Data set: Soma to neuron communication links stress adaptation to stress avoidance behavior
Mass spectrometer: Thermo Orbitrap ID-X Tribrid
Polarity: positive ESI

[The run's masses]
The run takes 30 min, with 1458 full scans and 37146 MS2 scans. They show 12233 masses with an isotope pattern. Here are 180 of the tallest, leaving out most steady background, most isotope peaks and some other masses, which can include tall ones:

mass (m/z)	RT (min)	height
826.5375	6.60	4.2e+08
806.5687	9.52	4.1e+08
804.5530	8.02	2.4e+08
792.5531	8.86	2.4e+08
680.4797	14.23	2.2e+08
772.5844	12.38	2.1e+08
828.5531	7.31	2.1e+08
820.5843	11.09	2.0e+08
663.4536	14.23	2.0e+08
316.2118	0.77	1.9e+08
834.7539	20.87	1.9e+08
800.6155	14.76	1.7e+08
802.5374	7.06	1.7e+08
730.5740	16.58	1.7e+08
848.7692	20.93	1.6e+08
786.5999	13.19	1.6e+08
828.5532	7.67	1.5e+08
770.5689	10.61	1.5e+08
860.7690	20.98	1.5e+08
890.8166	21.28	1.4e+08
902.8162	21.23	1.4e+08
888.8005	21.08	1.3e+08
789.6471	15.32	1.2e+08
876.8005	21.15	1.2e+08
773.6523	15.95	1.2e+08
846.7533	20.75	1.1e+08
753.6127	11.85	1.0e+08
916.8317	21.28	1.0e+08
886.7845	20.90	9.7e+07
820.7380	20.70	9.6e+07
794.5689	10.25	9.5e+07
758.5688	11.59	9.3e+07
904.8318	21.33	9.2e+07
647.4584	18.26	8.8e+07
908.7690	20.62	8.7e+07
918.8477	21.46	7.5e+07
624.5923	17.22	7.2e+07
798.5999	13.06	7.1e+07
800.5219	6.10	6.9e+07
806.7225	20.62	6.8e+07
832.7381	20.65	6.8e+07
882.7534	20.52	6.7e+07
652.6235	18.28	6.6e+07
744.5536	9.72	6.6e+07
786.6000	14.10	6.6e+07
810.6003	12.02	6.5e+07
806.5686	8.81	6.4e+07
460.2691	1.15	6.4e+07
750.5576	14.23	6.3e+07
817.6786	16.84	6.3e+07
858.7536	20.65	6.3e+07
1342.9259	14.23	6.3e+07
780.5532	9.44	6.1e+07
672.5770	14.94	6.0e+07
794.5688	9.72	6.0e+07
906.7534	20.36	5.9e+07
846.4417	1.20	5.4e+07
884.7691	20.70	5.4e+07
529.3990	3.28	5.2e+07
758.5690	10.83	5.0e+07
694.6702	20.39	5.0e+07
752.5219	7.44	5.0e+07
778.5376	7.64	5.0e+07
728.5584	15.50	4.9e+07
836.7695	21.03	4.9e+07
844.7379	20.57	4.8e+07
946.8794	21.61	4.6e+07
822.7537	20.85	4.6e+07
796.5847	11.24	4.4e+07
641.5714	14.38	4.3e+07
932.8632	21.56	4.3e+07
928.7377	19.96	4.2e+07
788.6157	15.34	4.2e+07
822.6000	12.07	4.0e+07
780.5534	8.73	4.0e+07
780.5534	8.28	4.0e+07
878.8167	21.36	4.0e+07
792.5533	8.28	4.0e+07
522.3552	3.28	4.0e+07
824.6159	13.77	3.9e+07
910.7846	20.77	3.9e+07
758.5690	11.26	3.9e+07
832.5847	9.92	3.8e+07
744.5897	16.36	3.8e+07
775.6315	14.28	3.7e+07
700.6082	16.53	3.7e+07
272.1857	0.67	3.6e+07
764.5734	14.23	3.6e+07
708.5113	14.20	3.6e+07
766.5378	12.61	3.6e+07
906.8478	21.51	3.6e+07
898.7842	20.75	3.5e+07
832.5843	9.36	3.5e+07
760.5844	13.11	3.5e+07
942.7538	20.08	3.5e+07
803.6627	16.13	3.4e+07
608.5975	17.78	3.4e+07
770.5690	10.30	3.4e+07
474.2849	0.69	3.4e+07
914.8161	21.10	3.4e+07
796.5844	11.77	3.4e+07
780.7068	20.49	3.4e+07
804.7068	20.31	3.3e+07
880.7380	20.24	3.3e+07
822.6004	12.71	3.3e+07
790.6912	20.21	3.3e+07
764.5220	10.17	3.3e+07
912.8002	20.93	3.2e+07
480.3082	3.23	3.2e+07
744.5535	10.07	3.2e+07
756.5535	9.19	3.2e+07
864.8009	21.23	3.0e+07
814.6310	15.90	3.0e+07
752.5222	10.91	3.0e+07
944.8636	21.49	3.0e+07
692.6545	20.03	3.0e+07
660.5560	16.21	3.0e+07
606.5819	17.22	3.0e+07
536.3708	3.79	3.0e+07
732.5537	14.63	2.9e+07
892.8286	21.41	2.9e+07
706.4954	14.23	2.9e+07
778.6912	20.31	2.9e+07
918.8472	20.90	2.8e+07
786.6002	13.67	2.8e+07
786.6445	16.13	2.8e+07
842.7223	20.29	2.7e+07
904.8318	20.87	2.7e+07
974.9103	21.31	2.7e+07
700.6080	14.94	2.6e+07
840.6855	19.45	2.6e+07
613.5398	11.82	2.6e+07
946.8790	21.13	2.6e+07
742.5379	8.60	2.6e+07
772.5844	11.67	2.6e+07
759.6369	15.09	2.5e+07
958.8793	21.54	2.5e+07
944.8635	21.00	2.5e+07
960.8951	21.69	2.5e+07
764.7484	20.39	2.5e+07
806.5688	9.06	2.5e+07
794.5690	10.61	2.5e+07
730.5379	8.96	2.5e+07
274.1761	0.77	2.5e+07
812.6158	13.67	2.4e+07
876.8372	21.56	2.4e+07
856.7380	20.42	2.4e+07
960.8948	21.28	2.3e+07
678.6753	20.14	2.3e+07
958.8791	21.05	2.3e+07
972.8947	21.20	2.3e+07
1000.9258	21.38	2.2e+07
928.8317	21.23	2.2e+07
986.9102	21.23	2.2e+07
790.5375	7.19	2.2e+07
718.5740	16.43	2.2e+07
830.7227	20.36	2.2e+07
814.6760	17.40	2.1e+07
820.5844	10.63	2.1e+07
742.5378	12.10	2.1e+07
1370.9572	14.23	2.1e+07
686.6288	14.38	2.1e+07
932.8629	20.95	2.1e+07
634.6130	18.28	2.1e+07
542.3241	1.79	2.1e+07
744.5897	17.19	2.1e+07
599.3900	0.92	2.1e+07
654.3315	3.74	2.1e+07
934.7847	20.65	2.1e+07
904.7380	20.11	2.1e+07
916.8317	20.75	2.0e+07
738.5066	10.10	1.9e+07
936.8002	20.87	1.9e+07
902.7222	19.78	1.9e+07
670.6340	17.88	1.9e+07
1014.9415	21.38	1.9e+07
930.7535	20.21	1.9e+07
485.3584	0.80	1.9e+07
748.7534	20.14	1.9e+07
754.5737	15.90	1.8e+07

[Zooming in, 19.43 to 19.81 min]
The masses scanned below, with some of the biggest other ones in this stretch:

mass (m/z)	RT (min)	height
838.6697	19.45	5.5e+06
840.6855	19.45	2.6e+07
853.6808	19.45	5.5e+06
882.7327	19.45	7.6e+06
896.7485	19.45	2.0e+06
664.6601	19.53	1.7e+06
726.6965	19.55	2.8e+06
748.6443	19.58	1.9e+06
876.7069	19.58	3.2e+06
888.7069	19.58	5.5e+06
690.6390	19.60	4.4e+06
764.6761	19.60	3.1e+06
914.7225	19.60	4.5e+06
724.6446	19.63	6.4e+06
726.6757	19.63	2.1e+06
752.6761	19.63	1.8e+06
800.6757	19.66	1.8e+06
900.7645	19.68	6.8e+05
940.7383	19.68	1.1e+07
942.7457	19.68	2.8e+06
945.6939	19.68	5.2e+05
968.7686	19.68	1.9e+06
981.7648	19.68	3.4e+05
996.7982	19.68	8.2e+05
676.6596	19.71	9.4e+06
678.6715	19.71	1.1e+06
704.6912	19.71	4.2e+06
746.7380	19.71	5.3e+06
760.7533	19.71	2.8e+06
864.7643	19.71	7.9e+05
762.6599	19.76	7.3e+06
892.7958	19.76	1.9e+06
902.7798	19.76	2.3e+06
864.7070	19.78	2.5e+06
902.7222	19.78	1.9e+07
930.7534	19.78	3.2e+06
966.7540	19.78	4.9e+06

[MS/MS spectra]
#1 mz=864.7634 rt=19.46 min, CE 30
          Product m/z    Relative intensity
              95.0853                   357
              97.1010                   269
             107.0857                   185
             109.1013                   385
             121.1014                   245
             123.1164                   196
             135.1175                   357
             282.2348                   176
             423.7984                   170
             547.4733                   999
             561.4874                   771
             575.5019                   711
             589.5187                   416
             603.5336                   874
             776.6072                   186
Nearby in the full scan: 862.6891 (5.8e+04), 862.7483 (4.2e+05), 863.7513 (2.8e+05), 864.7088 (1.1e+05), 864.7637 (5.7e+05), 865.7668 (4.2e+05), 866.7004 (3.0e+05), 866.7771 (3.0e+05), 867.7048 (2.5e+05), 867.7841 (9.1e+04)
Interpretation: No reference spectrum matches. Formula: undetermined. Fragments with one fitting formula: 123.1164 C9H15+, 109.1013 C8H13+, 107.0857 C8H11+, 97.1010 C7H13+, 95.0853 C7H11+.

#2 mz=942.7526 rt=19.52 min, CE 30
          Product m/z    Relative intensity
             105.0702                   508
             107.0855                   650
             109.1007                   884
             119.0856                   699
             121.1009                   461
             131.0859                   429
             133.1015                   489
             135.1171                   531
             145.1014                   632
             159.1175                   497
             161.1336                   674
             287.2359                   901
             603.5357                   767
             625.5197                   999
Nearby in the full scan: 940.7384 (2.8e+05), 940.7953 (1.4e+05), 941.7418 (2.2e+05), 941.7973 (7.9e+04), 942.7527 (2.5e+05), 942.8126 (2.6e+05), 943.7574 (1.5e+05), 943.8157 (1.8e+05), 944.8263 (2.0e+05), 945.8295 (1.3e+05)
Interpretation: Ion formula probably C61H100NO6+. (p = 0.58) The spectrum may be mixed.
Peak assignments:
  625.5197 C44H67NO+•
  603.5357 C42H69NO+•
  287.2359 C20H31O+
  159.1175 C12H15+
  145.1014 C11H13+
  135.1171 C10H15+
  133.1015 C10H13+
  131.0859 C10H11+
  121.1009 C9H13+
  119.0856 C9H11+
  109.1007 C8H13+
  107.0855 C8H11+
  105.0702 C8H9+

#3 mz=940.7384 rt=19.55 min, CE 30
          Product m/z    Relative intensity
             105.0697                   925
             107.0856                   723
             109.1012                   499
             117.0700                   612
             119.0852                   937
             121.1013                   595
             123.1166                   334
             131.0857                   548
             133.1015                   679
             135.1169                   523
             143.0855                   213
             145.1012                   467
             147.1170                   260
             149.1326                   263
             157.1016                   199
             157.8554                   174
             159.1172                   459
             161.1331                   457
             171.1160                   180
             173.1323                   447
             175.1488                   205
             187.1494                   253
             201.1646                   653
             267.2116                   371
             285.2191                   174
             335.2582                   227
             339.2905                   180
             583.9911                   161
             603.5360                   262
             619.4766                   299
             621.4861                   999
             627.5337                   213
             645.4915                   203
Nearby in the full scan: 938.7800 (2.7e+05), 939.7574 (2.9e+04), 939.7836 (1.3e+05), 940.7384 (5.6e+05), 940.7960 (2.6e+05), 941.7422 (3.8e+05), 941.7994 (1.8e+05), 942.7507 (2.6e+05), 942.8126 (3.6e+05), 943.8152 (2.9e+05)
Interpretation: Composition C61H98NO6+; not identified further. (p = 1.00). Likely class: Glycerolipids.
Peak assignments:
  627.5337 C41H71O4+
  621.4861 C41H65O4+
  603.5360 C42H69NO+•
  339.2905 C24H37N+•
  335.2582 C21H35O3+
  173.1323 C13H17+
  171.1160 C13H15+
  159.1172 C12H15+
  157.1016 C12H13+
  149.1326 C11H17+
  147.1170 C11H15+
  145.1012 C11H13+
  143.0855 C11H11+
  135.1169 C10H15+
  133.1015 C10H13+
  131.0857 C10H11+
  123.1166 C9H15+
  121.1013 C9H13+
  119.0852 C9H11+
  117.0700 C9H9+
  109.1012 C8H13+
  107.0856 C8H11+
  105.0697 C8H9+

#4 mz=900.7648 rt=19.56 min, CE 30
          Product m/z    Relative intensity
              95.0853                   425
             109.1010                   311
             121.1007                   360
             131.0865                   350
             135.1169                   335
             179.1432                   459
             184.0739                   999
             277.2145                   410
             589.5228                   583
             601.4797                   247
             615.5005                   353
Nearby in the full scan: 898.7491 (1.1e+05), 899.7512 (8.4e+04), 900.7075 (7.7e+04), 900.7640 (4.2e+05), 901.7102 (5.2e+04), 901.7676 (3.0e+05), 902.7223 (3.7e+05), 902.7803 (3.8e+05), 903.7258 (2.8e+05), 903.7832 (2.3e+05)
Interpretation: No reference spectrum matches. Formula: undetermined. Fragments with one fitting formula: 135.1169 C10H15+, 121.1007 C9H13+, 109.1010 C8H13+, 95.0853 C7H11+.

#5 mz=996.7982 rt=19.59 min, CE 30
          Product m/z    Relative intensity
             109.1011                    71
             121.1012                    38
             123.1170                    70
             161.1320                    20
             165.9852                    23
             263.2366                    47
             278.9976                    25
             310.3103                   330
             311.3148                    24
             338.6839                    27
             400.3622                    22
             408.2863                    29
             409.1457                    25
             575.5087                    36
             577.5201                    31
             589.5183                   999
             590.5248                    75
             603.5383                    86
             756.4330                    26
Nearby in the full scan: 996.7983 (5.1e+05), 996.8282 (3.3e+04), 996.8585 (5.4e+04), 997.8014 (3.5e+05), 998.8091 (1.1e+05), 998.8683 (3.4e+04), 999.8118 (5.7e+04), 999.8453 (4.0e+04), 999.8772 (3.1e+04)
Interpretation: [M+H]+ of C58H110NO9P; a weak lead is CCCCCC=CCC=CCCCCCCCC(=O)OC(COC(=O)CCCCCCCCCCCCCCCC)COP(=O)(O)OCCNC(=O)CCCCCCCCCCCCCCCCC or something close to it. (p = 0.53). Likely class: Glycerophospholipids.
Peak assignments:
  590.5248 C34H73NO4P+
  589.5183 C38H69O4+
  310.3103 C20H40NO+
  263.2366 C18H31O+
  123.1170 C9H15+
  109.1011 C8H13+
Possible structures for C58H110NO9P [M+H]+ (probability):
  CCCCCC=CCC=CCCCCCCCC(=O)OC(COC(=O)CCCCCCCCCCCCCCCC)COP(=O)(O)OCCNC(=O)CCCCCCCCCCCCCCCCC, p=0.19
  CCCCCC=CCC=CCCCCCCCC(=O)OCC(COP(=O)(O)OCCNC(=O)CCCCCCCCCCCCCCCCC)OC(=O)CCCCCCCCCCCCCCCC, p=0.13
  something else, p=0.68

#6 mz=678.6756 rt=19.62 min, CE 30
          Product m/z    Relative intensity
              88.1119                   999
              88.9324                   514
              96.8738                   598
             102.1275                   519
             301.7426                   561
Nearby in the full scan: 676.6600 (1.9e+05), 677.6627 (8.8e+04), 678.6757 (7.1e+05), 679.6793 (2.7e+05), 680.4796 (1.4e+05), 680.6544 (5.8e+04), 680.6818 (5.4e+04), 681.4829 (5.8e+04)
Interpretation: Ion formula probably C44H88NO3+. Much of the strong signal is not assigned to this ion.

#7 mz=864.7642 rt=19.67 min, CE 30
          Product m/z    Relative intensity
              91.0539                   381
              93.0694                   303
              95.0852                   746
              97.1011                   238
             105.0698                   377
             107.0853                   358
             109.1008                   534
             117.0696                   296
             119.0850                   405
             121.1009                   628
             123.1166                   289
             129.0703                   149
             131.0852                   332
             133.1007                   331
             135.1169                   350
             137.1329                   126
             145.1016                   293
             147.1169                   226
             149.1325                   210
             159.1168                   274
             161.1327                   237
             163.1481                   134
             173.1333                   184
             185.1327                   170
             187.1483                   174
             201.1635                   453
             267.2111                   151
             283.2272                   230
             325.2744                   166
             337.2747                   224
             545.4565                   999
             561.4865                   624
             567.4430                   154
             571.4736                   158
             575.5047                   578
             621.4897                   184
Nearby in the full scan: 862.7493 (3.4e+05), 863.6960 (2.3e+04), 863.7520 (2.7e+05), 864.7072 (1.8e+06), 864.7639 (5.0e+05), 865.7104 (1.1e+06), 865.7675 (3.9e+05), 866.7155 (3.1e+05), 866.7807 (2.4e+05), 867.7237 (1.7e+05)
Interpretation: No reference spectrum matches. Formula: undetermined. Fragments with one fitting formula: 163.1481 C12H19+, 159.1168 C12H15+, 149.1325 C11H17+, 147.1169 C11H15+, 135.1169 C10H15+, 133.1007 C10H13+, 131.0852 C10H11+, 123.1166 C9H15+, 121.1009 C9H13+, 119.0850 C9H11+, 117.0696 C9H9+, 109.1008 C8H13+, 107.0853 C8H11+, 105.0698 C8H9+, 97.1011 C7H13+, 95.0852 C7H11+, 93.0694 C7H9+, 91.0539 C7H7+. The spectrum may be mixed.

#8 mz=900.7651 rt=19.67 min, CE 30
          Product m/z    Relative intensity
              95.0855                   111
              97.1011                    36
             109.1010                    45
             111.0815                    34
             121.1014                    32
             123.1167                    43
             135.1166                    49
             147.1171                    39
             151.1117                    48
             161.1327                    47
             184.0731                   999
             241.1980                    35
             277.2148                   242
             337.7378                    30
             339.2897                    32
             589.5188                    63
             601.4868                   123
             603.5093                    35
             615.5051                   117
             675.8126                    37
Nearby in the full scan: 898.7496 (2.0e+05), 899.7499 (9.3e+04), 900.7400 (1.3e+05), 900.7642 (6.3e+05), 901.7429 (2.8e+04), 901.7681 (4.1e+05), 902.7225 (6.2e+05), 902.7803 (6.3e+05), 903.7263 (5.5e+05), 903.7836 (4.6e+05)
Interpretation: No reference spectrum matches. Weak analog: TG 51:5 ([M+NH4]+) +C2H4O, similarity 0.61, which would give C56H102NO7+. Formula: undetermined. Fragments with one fitting formula: 95.0855 C7H11+.

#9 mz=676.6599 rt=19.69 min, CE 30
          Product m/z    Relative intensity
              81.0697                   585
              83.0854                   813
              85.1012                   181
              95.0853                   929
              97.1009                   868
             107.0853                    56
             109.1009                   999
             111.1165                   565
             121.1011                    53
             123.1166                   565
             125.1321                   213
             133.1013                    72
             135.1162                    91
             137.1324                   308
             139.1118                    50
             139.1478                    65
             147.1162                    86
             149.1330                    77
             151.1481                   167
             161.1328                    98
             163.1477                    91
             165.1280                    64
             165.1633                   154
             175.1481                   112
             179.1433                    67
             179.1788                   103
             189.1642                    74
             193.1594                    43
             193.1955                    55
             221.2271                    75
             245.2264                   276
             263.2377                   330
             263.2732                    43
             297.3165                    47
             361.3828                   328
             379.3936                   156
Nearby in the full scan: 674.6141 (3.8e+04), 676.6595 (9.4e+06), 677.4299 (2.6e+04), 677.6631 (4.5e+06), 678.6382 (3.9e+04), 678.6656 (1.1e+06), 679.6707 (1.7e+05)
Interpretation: Composition C44H86NO3+; not identified further. (p = 0.99).
Peak assignments:
  379.3936 C26H51O+
  361.3828 C26H49+
  263.2732 C19H35+
  245.2264 C18H29+
  193.1955 C14H25+
  189.1642 C14H21+
  179.1788 C13H23+
  179.1433 C12H19O+
  175.1481 C13H19+
  165.1633 C12H21+
  165.1280 C11H17O+
  163.1477 C12H19+
  161.1328 C12H17+
  151.1481 C11H19+
  149.1330 C11H17+
  147.1162 C11H15+
  139.1478 C10H19+
  139.1118 C9H15O+
  137.1324 C10H17+
  135.1162 C10H15+
  133.1013 C10H13+
  125.1321 C9H17+
  123.1166 C9H15+
  121.1011 C9H13+
  111.1165 C8H15+
  109.1009 C8H13+
  107.0853 C8H11+
  97.1009 C7H13+
  95.0853 C7H11+
  85.1012 C6H13+
  83.0854 C6H11+
  81.0697 C6H9+

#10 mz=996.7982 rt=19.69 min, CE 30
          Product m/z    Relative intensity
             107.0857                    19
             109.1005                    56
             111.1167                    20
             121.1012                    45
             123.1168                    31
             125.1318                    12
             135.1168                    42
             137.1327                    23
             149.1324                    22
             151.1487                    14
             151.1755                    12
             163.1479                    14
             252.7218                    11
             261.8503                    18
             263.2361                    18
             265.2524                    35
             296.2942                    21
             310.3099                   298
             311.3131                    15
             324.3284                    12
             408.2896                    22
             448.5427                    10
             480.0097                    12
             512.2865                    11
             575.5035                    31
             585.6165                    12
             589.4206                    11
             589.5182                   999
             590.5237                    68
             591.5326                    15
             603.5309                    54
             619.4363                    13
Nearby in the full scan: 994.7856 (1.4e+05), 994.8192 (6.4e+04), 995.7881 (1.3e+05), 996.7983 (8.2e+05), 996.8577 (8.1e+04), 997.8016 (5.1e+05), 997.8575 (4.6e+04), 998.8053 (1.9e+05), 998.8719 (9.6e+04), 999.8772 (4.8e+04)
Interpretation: [M+H]+ of C58H110NO9P; a weak lead is CCCCCC=CCC=CCCCCCCCC(=O)OC(COC(=O)CCCCCCCCCCCCCCCC)COP(=O)(O)OCCNC(=O)CCCCCCCCCCCCCCCCC or something close to it. (p = 0.53). Likely class: Glycerophospholipids.
Peak assignments:
  589.5182 C38H69O4+
  310.3099 C20H40NO+
  135.1168 C10H15+
  121.1012 C9H13+
  109.1005 C8H13+
Possible structures for C58H110NO9P [M+H]+ (probability):
  CCCCCC=CCC=CCCCCCCCC(=O)OC(COC(=O)CCCCCCCCCCCCCCCC)COP(=O)(O)OCCNC(=O)CCCCCCCCCCCCCCCCC, p=0.19
  CCCCCC=CCC=CCCCCCCCC(=O)OCC(COP(=O)(O)OCCNC(=O)CCCCCCCCCCCCCCCCC)OC(=O)CCCCCCCCCCCCCCCC, p=0.13
  something else, p=0.68

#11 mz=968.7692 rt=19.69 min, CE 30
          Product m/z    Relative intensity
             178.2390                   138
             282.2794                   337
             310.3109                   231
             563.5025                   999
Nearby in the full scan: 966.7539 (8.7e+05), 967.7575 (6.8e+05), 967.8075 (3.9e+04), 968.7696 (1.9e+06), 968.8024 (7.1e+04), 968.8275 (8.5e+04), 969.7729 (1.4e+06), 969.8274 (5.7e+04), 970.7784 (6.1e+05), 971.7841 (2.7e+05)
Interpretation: Ion formula probably C63H102NO6+. A better scan would help confirm this. (p = 0.88).
Peak assignments:
  563.5025 C36H67O4+
  282.2794 C18H36NO+

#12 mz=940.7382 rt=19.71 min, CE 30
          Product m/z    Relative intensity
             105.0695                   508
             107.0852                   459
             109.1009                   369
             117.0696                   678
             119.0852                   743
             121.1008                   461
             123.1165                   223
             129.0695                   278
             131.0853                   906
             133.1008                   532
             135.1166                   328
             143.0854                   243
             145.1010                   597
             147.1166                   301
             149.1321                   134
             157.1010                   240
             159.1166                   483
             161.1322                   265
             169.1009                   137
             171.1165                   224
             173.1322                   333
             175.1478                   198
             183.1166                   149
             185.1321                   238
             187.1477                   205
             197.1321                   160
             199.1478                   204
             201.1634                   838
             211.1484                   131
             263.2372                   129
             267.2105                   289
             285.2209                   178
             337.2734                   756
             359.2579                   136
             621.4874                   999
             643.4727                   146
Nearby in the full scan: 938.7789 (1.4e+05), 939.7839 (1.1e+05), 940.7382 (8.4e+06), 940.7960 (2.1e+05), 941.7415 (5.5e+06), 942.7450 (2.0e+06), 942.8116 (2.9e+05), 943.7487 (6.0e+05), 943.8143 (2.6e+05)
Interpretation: [M+NH4]+ of TG 58:12, C61H94O6 (rule-based lipid annotation).
Peak assignments:
  621.4874 C41H65O4+
  359.2579 C23H35O3+
  337.2734 C21H37O3+
  285.2209 C20H29O+
  267.2105 C20H27+
  263.2372 C18H31O+
  211.1484 C16H19+
  201.1634 C15H21+
  199.1478 C15H19+
  197.1321 C15H17+
  187.1477 C14H19+
  185.1321 C14H17+
  183.1166 C14H15+
  175.1478 C13H19+
  173.1322 C13H17+
  171.1165 C13H15+
  169.1009 C13H13+
  161.1322 C12H17+
  159.1166 C12H15+
  157.1010 C12H13+
  149.1321 C11H17+
  147.1166 C11H15+
  145.1010 C11H13+
  143.0854 C11H11+
  135.1166 C10H15+
  133.1008 C10H13+
  131.0853 C10H11+
  129.0695 C10H9+
  123.1165 C9H15+
  121.1008 C9H13+
  119.0852 C9H11+
  117.0696 C9H9+
  109.1009 C8H13+
  107.0852 C8H11+
  105.0695 C8H9+

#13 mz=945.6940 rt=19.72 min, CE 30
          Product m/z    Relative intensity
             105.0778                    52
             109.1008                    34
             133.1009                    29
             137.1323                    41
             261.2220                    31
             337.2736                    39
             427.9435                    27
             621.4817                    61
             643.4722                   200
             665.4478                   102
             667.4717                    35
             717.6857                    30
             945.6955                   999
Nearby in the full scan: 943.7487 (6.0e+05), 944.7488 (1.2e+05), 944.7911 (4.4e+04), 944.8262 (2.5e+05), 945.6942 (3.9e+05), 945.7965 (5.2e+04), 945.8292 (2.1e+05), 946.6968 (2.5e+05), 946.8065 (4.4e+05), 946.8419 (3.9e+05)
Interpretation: Comes out with scan 12, and together they fit one molecule, C61H94O6, as [M+NH4]+ there and [M+Na]+ here. So this ion is probably C61H94NaO6+.
Peak assignments:
  945.6955 C61H94NaO6+ precursor
  667.4717 C45H63O4+
  643.4722 C43H63O4+
  337.2736 C21H37O3+
  137.1323 C10H17+
  133.1009 C10H13+
  109.1008 C8H13+

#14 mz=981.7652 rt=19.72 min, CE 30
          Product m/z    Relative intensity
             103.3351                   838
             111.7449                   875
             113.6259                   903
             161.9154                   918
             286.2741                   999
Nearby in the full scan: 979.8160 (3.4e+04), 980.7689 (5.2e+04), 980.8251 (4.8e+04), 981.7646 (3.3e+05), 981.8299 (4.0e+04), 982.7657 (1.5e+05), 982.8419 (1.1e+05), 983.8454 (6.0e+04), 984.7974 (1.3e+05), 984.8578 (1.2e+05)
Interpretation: Ion formula probably C63H101N2O6+. This ion alone may not settle the call. Much of the strong signal is not assigned to this ion.

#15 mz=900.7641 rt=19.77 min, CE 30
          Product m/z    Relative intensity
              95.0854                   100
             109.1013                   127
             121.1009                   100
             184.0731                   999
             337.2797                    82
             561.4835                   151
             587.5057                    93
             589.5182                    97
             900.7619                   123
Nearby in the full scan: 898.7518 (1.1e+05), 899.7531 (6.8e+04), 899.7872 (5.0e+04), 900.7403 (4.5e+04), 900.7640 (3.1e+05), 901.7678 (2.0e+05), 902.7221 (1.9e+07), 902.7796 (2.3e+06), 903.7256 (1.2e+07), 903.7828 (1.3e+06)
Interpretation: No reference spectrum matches. Formula: undetermined. Fragments with one fitting formula: 121.1009 C9H13+, 109.1013 C8H13+, 95.0854 C7H11+.

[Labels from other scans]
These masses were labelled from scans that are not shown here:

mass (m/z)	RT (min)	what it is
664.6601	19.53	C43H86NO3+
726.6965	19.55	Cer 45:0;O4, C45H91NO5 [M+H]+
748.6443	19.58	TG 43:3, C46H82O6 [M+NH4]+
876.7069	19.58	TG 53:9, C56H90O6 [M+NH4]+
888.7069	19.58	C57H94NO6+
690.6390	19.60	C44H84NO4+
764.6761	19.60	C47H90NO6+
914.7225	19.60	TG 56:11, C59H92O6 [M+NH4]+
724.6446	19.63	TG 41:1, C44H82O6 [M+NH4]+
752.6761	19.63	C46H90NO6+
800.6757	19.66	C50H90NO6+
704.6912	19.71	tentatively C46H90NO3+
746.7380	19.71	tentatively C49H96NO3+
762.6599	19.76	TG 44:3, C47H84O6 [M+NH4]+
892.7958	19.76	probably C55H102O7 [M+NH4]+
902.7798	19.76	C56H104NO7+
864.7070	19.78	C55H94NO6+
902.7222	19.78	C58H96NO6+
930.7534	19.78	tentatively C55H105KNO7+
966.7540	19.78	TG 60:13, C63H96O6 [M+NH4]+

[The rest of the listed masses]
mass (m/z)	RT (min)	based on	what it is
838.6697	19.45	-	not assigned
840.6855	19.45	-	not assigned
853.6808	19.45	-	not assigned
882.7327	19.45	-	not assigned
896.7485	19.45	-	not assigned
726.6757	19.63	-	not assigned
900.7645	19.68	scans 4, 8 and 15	not assigned
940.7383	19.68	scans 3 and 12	TG 58:12, C61H94O6 [M+NH4]+
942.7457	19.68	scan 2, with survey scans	probably an isotope peak of 940.7383, and not the ion that its scan alone suggests
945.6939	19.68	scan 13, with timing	probably [M+Na]+ of the molecule that gives 940.7383 (TG 58:12)
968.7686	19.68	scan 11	tentatively C63H102NO6+
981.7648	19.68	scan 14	tentatively C63H101N2O6+ (the spectrum may be mixed)
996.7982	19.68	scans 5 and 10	tentatively CCCCCC=CCC=CCCCCCCCC(=O)OC(COC(=O)CCCCCCCCCCCCCCCC)COP(=O)(O)OCCNC(=O)CCCCCCCCCCCCCCCCC or an isomer, C58H110NO9P [M+H]+
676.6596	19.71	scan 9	C44H86NO3+
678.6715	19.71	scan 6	tentatively C44H88NO3+ (the spectrum may be mixed)
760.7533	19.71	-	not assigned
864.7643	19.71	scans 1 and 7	not assigned

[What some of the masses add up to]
- At 19.68 min, 2 masses probably come from one molecule, TG 58:12 (C61H94O6): 940.7383 [M+NH4]+ and 945.6939 [M+Na]+.